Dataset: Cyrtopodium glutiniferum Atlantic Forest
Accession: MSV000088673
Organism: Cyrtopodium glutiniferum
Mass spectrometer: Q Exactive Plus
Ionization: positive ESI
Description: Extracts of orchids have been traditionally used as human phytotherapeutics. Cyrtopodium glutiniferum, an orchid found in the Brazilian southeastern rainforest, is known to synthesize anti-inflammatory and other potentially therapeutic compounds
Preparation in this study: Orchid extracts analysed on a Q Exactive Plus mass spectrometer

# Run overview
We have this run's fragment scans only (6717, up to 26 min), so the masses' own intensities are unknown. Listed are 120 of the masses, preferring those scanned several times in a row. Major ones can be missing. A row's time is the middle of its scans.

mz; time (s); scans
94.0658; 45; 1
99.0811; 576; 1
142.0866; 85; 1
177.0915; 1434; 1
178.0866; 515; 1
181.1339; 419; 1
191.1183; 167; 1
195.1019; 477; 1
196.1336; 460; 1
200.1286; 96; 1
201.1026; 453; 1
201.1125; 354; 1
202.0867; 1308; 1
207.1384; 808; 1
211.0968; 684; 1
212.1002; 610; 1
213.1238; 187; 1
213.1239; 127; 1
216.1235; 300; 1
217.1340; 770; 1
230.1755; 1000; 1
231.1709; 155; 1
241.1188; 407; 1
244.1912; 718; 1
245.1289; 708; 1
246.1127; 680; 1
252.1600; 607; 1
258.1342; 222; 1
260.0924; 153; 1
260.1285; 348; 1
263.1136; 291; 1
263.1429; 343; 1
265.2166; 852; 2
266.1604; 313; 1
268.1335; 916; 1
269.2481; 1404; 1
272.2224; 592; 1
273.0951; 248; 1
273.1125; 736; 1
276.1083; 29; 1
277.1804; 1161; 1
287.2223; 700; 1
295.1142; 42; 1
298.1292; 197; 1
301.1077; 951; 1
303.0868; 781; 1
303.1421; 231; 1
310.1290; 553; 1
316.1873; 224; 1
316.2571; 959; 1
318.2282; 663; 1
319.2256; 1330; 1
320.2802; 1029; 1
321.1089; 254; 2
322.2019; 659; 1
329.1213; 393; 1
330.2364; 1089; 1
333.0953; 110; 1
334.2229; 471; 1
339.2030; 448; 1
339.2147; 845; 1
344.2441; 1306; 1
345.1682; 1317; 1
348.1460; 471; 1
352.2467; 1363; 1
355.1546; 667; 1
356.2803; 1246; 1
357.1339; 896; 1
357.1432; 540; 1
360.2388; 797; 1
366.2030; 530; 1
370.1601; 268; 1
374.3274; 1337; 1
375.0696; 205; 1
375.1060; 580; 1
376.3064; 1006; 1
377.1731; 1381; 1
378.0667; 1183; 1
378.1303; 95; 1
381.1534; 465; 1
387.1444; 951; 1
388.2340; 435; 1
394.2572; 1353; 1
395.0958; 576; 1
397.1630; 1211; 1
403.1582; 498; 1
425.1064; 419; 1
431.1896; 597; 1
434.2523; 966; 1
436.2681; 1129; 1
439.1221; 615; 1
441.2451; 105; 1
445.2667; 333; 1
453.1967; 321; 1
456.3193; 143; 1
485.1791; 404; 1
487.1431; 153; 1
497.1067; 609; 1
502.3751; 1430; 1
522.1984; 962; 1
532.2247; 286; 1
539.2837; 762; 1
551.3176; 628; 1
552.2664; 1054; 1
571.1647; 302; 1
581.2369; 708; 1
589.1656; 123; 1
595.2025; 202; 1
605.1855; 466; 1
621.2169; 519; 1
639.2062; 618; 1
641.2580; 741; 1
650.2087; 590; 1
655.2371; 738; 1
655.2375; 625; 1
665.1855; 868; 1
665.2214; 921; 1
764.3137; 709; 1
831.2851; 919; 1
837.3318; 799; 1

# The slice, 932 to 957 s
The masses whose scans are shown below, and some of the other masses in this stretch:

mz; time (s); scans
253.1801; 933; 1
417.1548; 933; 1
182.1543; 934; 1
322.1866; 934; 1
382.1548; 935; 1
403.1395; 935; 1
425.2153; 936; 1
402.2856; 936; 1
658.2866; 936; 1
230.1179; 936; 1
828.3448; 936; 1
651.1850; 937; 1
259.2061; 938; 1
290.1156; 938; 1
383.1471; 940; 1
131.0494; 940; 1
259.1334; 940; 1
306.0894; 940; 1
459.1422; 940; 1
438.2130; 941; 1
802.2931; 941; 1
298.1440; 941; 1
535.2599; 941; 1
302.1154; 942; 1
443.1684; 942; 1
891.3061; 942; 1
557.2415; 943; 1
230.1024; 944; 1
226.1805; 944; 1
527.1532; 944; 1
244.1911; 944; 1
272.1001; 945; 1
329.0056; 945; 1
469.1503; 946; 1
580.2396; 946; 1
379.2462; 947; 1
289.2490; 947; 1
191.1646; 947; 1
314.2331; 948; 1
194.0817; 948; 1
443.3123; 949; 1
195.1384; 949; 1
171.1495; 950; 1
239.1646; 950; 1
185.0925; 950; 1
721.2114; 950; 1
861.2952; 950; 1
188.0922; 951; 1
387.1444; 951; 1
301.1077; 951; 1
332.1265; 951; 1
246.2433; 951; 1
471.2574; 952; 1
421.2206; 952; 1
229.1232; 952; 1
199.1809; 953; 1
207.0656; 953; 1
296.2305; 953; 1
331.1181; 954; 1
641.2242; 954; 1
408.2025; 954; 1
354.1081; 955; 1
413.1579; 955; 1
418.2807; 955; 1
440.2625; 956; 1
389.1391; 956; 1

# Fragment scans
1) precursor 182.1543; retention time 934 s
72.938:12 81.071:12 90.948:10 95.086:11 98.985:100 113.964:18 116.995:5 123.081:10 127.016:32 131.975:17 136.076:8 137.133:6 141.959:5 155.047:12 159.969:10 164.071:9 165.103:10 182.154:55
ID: Tentative composition C11H20NO+. Another ion of the same compound would help confirm this. Much of the strong signal is not assigned to this ion.

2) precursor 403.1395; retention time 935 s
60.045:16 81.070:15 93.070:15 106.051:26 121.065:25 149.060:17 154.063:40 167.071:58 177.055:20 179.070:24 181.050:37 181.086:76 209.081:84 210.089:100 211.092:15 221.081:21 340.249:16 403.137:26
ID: Ion C21H23O8+, likely [M+H]+ of C21H22O8; structure open. Estimated probability 0.94. Likely class: Organooxygen compounds.
Fragment ions: m/z 81.070 C6H9+ | m/z 93.070 C7H9+ | m/z 121.065 C8H9O+ | m/z 149.060 C9H9O2+ | m/z 154.063 C8H10O3+• | m/z 167.071 C9H11O3+ | m/z 177.055 C10H9O3+ | m/z 179.070 C10H11O3+ | m/z 181.050 C9H9O4+ | m/z 181.086 C10H13O3+ | m/z 209.081 C11H13O4+ | m/z 210.089 C11H14O4+• | m/z 221.081 C12H13O4+ | m/z 403.137 precursor

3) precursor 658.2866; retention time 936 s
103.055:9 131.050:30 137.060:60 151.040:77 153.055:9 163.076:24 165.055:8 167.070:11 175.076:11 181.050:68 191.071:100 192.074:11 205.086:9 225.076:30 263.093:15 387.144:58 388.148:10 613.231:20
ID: Ion C34H44NO12+, likely [M+NH4]+ of C34H40O12; structure open. Estimated probability 0.98. Likely class: Furanoid lignans.
Fragment ions: m/z 103.055 C8H7+ | m/z 131.050 C9H7O+ | m/z 137.060 C8H9O2+ | m/z 151.040 C8H7O3+ | m/z 153.055 C8H9O3+ | m/z 163.076 C10H11O2+ | m/z 165.055 C9H9O3+ | m/z 167.070 C9H11O3+ | m/z 175.076 C11H11O2+ | m/z 181.050 C9H9O4+ | m/z 191.071 C11H11O3+ | m/z 205.086 C12H13O3+ | m/z 263.093 C14H15O5+ | m/z 613.231 C32H37O12+ (C2H7N lost)

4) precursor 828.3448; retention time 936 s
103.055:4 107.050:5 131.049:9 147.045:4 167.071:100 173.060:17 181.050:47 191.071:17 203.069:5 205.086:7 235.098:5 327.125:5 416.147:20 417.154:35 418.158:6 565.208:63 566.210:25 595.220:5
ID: Composition C42H54NO16+; not identified further. Estimated probability 0.98.
Fragment ions: m/z 103.055 C8H7+ | m/z 107.050 C7H7O+ | m/z 131.049 C9H7O+ | m/z 147.045 C9H7O2+ | m/z 167.071 C9H11O3+ | m/z 173.060 C11H9O2+ | m/z 181.050 C9H9O4+ | m/z 191.071 C11H11O3+ | m/z 235.098 C13H15O4+ | m/z 327.125 C19H19O5+ | m/z 417.154 C32H19N+• | m/z 595.220 C32H35O11+

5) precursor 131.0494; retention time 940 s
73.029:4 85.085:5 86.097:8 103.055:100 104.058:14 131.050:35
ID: Composition C9H7O+; not identified further. Possibly formed in the source. Estimated probability 0.96.
Fragment ions: m/z 103.055 C8H7+ (CO lost) | m/z 131.050 precursor

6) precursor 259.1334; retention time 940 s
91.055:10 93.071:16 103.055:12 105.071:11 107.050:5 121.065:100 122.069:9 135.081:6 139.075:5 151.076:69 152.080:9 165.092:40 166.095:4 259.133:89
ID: Level 3: related to the [M+H]+ ion of batatasin III, COc1cc(O)cc(CCc2cccc(O)c2)c1, with +CH2 (+14.0157 Da). So [M+H]+ of C16H18O3. The formula is firmer than the structure.
Fragment ions: m/z 103.055 C8H7+ | m/z 107.050 C7H7O+ | m/z 121.065 C8H9O+ | m/z 135.081 C9H11O+ | m/z 139.075 C8H11O2+ | m/z 151.076 C9H11O2+ | m/z 165.092 C10H13O2+ (C6H6O lost) | m/z 259.133 precursor

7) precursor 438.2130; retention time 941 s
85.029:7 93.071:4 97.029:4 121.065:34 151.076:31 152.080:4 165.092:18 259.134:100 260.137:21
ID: Ion C22H32NO8+, likely [M+NH4]+ of C22H28O8; structure open. Estimated probability 0.99. Likely class: Stilbenes.
Ranked candidates for C22H28O8 [M+NH4]+: COc1cc(CCc2cccc(OC3OC(CO)C(O)C(O)C3O)c2)cc(OC)c1 (in silico), p=0.06 | COc1ccc(CCc2cccc(OC3OC(CO)C(O)C(O)C3O)c2)cc1OC, p=0.06 | not listed, p=0.88
Fragment ions: m/z 85.029 C4H5O2+ | m/z 93.071 C7H9+ | m/z 121.065 C8H9O+ | m/z 151.076 C9H11O2+ | m/z 165.092 C10H13O2+ | m/z 259.134 C16H19O3+

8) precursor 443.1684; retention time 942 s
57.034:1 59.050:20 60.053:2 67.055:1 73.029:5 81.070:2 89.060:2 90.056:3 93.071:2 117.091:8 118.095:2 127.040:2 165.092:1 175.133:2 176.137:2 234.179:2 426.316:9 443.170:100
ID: Elutes with scan 7, and the two masses fit one molecule, C22H28O8, as [M+NH4]+ there and [M+Na]+ here. The ion is then C22H28NaO8+.
Fragment ions: m/z 57.034 C3H5O+ | m/z 59.050 C3H7O+ | m/z 67.055 C5H7+ | m/z 73.029 C3H5O2+ | m/z 81.070 C6H9+ | m/z 89.060 C4H9O2+ | m/z 93.071 C7H9+ | m/z 117.091 C6H13O2+ | m/z 127.040 C6H7O3+ | m/z 165.092 C10H13O2+ | m/z 175.133 C9H19O3+ | m/z 443.170 precursor

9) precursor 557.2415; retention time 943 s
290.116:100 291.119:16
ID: Composition C34H34N2NaO4+; not identified further. Another ion of the same compound would help confirm this. Estimated probability 0.97.
Fragment ions: m/z 290.116 C17H17NNaO2+

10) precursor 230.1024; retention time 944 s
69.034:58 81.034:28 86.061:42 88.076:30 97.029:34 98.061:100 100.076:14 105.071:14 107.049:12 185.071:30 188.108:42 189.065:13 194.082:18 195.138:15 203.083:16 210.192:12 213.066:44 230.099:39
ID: Composition C10H16NO5+; not identified further. Estimated probability 0.90.
Fragment ions: m/z 69.034 C4H5O+ | m/z 81.034 C5H5O+ | m/z 86.061 C4H8NO+ | m/z 88.076 C4H10NO+ | m/z 97.029 C5H5O2+ | m/z 98.061 C5H8NO+ | m/z 100.076 C5H10NO+ | m/z 105.071 C8H9+ | m/z 107.049 C7H7O+ | m/z 194.082 C10H12NO3+ (2 H2O lost)

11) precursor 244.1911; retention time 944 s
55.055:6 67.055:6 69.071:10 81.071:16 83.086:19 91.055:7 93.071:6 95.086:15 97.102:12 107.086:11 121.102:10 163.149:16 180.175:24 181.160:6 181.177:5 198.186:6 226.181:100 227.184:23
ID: Composition C13H26NO3+; not identified further. Estimated probability 1.00. Likely class: Fatty Acyls.
Fragment ions: m/z 55.055 C4H7+ | m/z 67.055 C5H7+ | m/z 69.071 C5H9+ | m/z 81.071 C6H9+ | m/z 83.086 C6H11+ | m/z 91.055 C7H7+ | m/z 93.071 C7H9+ | m/z 95.086 C7H11+ | m/z 97.102 C7H13+ | m/z 107.086 C8H11+ | m/z 121.102 C9H13+ | m/z 163.149 C12H19+ | m/z 180.175 C12H22N+ (CH2O2 + H2O lost) | m/z 181.160 C12H21O+ (CH5NO2 lost) | m/z 198.186 C12H24NO+ (CH2O2 lost) | m/z 226.181 C13H24NO2+ (H2O lost)

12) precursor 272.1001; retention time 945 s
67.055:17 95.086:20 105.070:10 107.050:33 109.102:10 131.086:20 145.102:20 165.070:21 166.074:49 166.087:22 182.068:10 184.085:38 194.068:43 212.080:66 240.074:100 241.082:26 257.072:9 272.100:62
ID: Mass differences fit CH4O to 240.074, C2H4O2 to 212.080. Low-mass fragments fit 166.074 C6H8N5O+, 109.102 C8H13+, 107.050 C7H7O+, 105.070 C8H9+, 95.086 C7H11+, 67.055 C5H7+. No confident formula. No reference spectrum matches.

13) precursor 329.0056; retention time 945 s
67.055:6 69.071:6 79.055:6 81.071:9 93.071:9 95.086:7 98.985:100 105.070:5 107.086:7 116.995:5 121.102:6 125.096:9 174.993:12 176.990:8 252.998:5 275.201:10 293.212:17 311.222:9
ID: Low-mass fragments fit 125.096 C8H13O+, 121.102 C9H13+, 107.086 C8H11+, 105.070 C8H9+, 95.086 C7H11+, 93.071 C7H9+, 81.071 C6H9+, 79.055 C6H7+, 69.071 C5H9+, 67.055 C5H7+. No confident formula. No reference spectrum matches.

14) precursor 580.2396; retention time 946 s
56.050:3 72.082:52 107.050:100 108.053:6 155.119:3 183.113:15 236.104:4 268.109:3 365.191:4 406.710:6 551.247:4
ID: Low-mass fragments fit 107.050 C7H7O+, 72.082 C4H10N+. No confident formula. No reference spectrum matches.

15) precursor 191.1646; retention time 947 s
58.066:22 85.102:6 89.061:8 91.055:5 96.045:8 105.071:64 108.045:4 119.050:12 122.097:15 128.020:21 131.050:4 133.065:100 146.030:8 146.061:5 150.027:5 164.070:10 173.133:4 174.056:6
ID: Tentative composition C10H23O3+. The call may need more than this one scan. Much of the strong signal is not assigned to this ion.

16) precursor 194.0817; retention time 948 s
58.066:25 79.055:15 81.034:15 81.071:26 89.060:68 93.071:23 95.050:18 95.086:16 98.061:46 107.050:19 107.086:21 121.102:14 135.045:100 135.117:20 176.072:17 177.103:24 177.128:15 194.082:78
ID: Composition C10H12NO3+; not identified further. Estimated probability 0.99.
Fragment ions: m/z 58.066 C3H8N+ | m/z 79.055 C6H7+ | m/z 81.034 C5H5O+ | m/z 81.071 C6H9+ | m/z 89.060 C4H9O2+ | m/z 93.071 C7H9+ | m/z 95.050 C6H7O+ (C4H5NO2 lost) | m/z 95.086 C7H11+ (C3HNO3 lost) | m/z 98.061 C5H8NO+ (C5H4O2 lost) | m/z 107.050 C7H7O+ (C3H5NO2 lost) | m/z 107.086 C8H11+ (C2HNO3 lost) | m/z 135.045 C8H7O2+ (C2H5NO lost) | m/z 176.072 C10H10NO2+ (H2O lost) | m/z 194.082 precursor

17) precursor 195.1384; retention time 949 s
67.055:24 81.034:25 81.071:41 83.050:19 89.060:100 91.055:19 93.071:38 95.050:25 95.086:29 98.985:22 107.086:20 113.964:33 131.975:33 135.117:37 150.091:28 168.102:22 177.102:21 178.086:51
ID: Composition C12H19O2+; not identified further. Estimated probability 1.00.
Fragment ions: m/z 67.055 C5H7+ | m/z 81.034 C5H5O+ | m/z 81.071 C6H9+ | m/z 83.050 C5H7O+ | m/z 91.055 C7H7+ | m/z 93.071 C7H9+ | m/z 95.050 C6H7O+ | m/z 95.086 C7H11+ | m/z 107.086 C8H11+ (C4H8O2 lost) | m/z 135.117 C10H15+ (C2H4O2 lost)

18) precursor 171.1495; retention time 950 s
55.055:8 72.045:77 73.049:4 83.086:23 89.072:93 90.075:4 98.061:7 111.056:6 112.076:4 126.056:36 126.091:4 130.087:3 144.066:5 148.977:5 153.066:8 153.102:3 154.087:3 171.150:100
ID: Ion C9H19N2O+, likely [M+H]+ of C9H18N2O; structure open. Estimated probability 0.95.
Ranked candidates for C9H18N2O [M+H]+: 3-Cyclohexyl-1,1-dimethylurea, CN(C)C(=O)NC1CCCCC1, p=0.20 | not listed, p=0.80
Fragment ions: m/z 55.055 C4H7+ | m/z 72.045 C3H6NO+ (C6H13N lost) | m/z 83.086 C6H11+ (C3H8N2O lost) | m/z 89.072 C3H9N2O+ (C6H10 lost) | m/z 98.061 C5H8NO+ (C4H11N lost) | m/z 126.091 C7H12NO+ (C2H7N lost) | m/z 171.150 precursor

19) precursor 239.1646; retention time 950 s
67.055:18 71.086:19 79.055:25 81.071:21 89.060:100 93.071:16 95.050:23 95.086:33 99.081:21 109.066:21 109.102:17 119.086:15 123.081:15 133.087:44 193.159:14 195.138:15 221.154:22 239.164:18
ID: Composition C14H23O3+; not identified further. Estimated probability 0.98.
Fragment ions: m/z 67.055 C5H7+ | m/z 71.086 C5H11+ | m/z 79.055 C6H7+ | m/z 81.071 C6H9+ | m/z 93.071 C7H9+ | m/z 95.050 C6H7O+ | m/z 95.086 C7H11+ | m/z 99.081 C6H11O+ | m/z 109.066 C7H9O+ | m/z 109.102 C8H13+ | m/z 119.086 C9H11+ | m/z 123.081 C8H11O+ | m/z 193.159 C13H21O+ (CH2O2 lost) | m/z 195.138 C12H19O2+ (C2H4O lost) | m/z 221.154 C14H21O2+ (H2O lost) | m/z 239.164 precursor

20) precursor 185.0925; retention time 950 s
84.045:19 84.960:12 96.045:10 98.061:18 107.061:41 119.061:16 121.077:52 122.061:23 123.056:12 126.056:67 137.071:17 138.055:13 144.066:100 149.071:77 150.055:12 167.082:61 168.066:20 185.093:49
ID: Composition C8H13N2O3+; not identified further. Estimated probability 0.99.
Fragment ions: m/z 84.045 C4H6NO+ | m/z 96.045 C5H6NO+ (C3H7NO2 lost) | m/z 98.061 C5H8NO+ (C3H5NO2 lost) | m/z 107.061 C6H7N2+ (C2H6O3 lost) | m/z 119.061 C7H7N2+ | m/z 121.077 C7H9N2+ (CH2O2 + H2O lost) | m/z 122.061 C7H8NO+ (CH5NO2 lost) | m/z 123.056 C6H7N2O+ (C2H6O2 lost) | m/z 126.056 C6H8NO2+ (C2H5NO lost) | m/z 137.071 C7H9N2O+ (CH4O2 lost) | m/z 138.055 C7H8NO2+ (CH5NO lost) | m/z 144.066 C6H10NO3+ (C2H3N lost) | m/z 149.071 C8H9N2O+ (2 H2O lost) | m/z 150.055 C8H8NO2+ (H2O + NH3 lost) | m/z 167.082 C8H11N2O2+ (H2O lost) | m/z 168.066 C8H10NO3+ (NH3 lost) | m/z 185.093 precursor

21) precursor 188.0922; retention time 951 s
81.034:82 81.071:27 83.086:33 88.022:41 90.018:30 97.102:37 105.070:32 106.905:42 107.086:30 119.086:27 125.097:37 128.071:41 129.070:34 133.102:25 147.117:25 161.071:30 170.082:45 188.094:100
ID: Composition C8H14NO4+; not identified further. Estimated probability 0.98.
Fragment ions: m/z 81.034 C5H5O+ | m/z 81.071 C6H9+ | m/z 83.086 C6H11+ | m/z 97.102 C7H13+ (CHNO4 lost) | m/z 128.071 C6H10NO2+ (C2H4O2 lost) | m/z 170.082 C8H12NO3+ (H2O lost) | m/z 188.094 precursor

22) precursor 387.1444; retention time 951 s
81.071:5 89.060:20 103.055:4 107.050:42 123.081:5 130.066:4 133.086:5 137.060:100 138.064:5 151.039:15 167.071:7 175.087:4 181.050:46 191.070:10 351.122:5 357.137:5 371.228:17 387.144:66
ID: Composition C21H23O7+; not identified further. Estimated probability 0.98.
Fragment ions: m/z 81.071 C6H9+ | m/z 89.060 C4H9O2+ | m/z 103.055 C8H7+ | m/z 107.050 C7H7O+ | m/z 123.081 C8H11O+ | m/z 133.086 C6H13O3+ | m/z 137.060 C8H9O2+ | m/z 151.039 C8H7O3+ | m/z 167.071 C9H11O3+ | m/z 181.050 C9H9O4+ | m/z 387.144 precursor

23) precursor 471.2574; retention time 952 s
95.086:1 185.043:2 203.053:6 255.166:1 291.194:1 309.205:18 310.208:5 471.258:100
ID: Ion C22H40NaO9+, likely [M+Na]+ of C22H40O9; structure open. Estimated probability 0.98.
Fragment ions: m/z 185.043 C6H10NaO5+ | m/z 203.053 C6H12NaO6+ | m/z 309.205 C16H30NaO4+ | m/z 471.258 precursor

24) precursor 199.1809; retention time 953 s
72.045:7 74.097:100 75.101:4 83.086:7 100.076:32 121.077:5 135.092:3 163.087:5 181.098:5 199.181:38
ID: Ion C11H23N2O+, likely [M+H]+ of C11H22N2O; structure open. Estimated probability 0.98. Likely class: Organic carbonic acids and derivatives.
Ranked candidates for C11H22N2O [M+H]+: 3-cyclohexyl-1,1-diethylurea, CCN(CC)C(=O)NC1CCCCC1, p=0.17 | 3-(cyclopentylmethyl)-1,1-diethylurea, CCN(CC)C(=O)NCC1CCCC1, p=0.05 | not listed, p=0.78
Fragment ions: m/z 72.045 C3H6NO+ | m/z 74.097 C4H12N+ | m/z 83.086 C6H11+ | m/z 100.076 C5H10NO+ (C6H13N lost) | m/z 199.181 precursor

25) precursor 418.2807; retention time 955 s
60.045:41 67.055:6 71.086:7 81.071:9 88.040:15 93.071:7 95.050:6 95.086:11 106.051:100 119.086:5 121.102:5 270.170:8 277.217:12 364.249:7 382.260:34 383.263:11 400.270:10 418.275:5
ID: Ion C21H40NO7+, likely [M+H]+ of C21H39NO7; structure open. Estimated probability 0.98.
Fragment ions: m/z 60.045 C2H6NO+ | m/z 67.055 C5H7+ | m/z 71.086 C5H11+ | m/z 81.071 C6H9+ | m/z 88.040 C3H6NO2+ | m/z 93.071 C7H9+ | m/z 95.050 C6H7O+ | m/z 95.086 C7H11+ | m/z 106.051 C3H8NO3+ | m/z 119.086 C9H11+ | m/z 121.102 C9H13+ | m/z 277.217 C18H29O2+ | m/z 382.260 C21H36NO5+ (2 H2O lost)

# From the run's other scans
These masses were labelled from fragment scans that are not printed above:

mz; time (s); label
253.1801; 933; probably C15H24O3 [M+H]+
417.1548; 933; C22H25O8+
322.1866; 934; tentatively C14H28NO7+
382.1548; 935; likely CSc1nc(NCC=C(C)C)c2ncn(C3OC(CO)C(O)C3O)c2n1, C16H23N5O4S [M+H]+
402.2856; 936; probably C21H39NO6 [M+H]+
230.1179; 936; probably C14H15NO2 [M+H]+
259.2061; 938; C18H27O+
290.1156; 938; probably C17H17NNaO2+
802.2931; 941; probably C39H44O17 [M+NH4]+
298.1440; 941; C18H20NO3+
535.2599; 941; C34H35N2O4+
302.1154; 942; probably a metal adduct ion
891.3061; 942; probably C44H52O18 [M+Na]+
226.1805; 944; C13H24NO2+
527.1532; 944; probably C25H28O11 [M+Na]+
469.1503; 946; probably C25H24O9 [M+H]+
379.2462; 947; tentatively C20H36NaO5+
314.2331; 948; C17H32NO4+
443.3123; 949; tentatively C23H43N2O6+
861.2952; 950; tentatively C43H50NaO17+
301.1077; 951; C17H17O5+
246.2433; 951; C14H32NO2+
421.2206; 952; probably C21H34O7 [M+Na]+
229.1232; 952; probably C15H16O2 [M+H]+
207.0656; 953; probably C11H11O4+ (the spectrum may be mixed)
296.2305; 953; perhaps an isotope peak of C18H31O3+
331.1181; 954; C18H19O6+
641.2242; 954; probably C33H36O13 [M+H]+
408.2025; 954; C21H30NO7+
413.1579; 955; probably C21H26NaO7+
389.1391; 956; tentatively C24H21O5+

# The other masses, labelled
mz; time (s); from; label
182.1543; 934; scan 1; tentatively C11H20NO+ (the spectrum may be mixed)
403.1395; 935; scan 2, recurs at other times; probably C21H22O8 [M+H]+ (perhaps background, or a peak's tail)
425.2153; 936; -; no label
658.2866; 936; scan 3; probably C34H40O12 [M+NH4]+
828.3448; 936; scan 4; C42H54NO16+
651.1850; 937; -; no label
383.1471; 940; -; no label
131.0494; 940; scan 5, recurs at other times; C9H7O+ (perhaps background, or a peak's tail)
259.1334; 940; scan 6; probably C16H18O3 [M+H]+
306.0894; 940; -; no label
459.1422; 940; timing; probably [M+K]+ of the molecule that gives 438.2130 (C22H28O8)
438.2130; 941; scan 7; probably C22H28O8 [M+NH4]+
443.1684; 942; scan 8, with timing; probably [M+Na]+ of the molecule that gives 438.2130 (C22H28O8)
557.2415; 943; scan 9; probably C34H34N2NaO4+
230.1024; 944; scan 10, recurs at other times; C10H16NO5+ (perhaps background, or a peak's tail)
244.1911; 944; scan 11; C13H26NO3+
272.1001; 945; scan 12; no label
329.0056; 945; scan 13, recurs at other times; no label (perhaps background, or a peak's tail)
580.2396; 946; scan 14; no label
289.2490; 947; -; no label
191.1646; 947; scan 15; tentatively C10H23O3+ (the spectrum may be mixed)
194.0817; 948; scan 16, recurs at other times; C10H12NO3+ (perhaps background, or a peak's tail)
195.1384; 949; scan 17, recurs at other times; C12H19O2+ (perhaps background, or a peak's tail)
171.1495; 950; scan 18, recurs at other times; probably C9H18N2O [M+H]+ (perhaps background, or a peak's tail)
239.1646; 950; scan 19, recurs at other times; C14H23O3+ (perhaps background, or a peak's tail)
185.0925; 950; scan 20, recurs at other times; C8H13N2O3+ (perhaps background, or a peak's tail)
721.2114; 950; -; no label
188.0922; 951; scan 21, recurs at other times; C8H14NO4+ (perhaps background, or a peak's tail)
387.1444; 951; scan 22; C21H23O7+
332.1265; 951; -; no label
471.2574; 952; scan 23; probably C22H40O9 [M+Na]+
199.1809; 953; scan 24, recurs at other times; probably C11H22N2O [M+H]+ (perhaps background, or a peak's tail)
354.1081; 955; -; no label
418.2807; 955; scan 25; probably C21H39NO7 [M+H]+
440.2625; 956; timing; probably [M+Na]+ of the molecule that gives 418.2807 (C21H39NO7)

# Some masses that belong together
- At 941 s, 3 masses probably come from one molecule, C22H28O8: 438.2130 [M+NH4]+, 443.1684 [M+Na]+ and 459.1422 [M+K]+.
- At 955 s, 2 masses probably come from one molecule, C21H39NO7: 418.2807 [M+H]+ and 440.2625 [M+Na]+.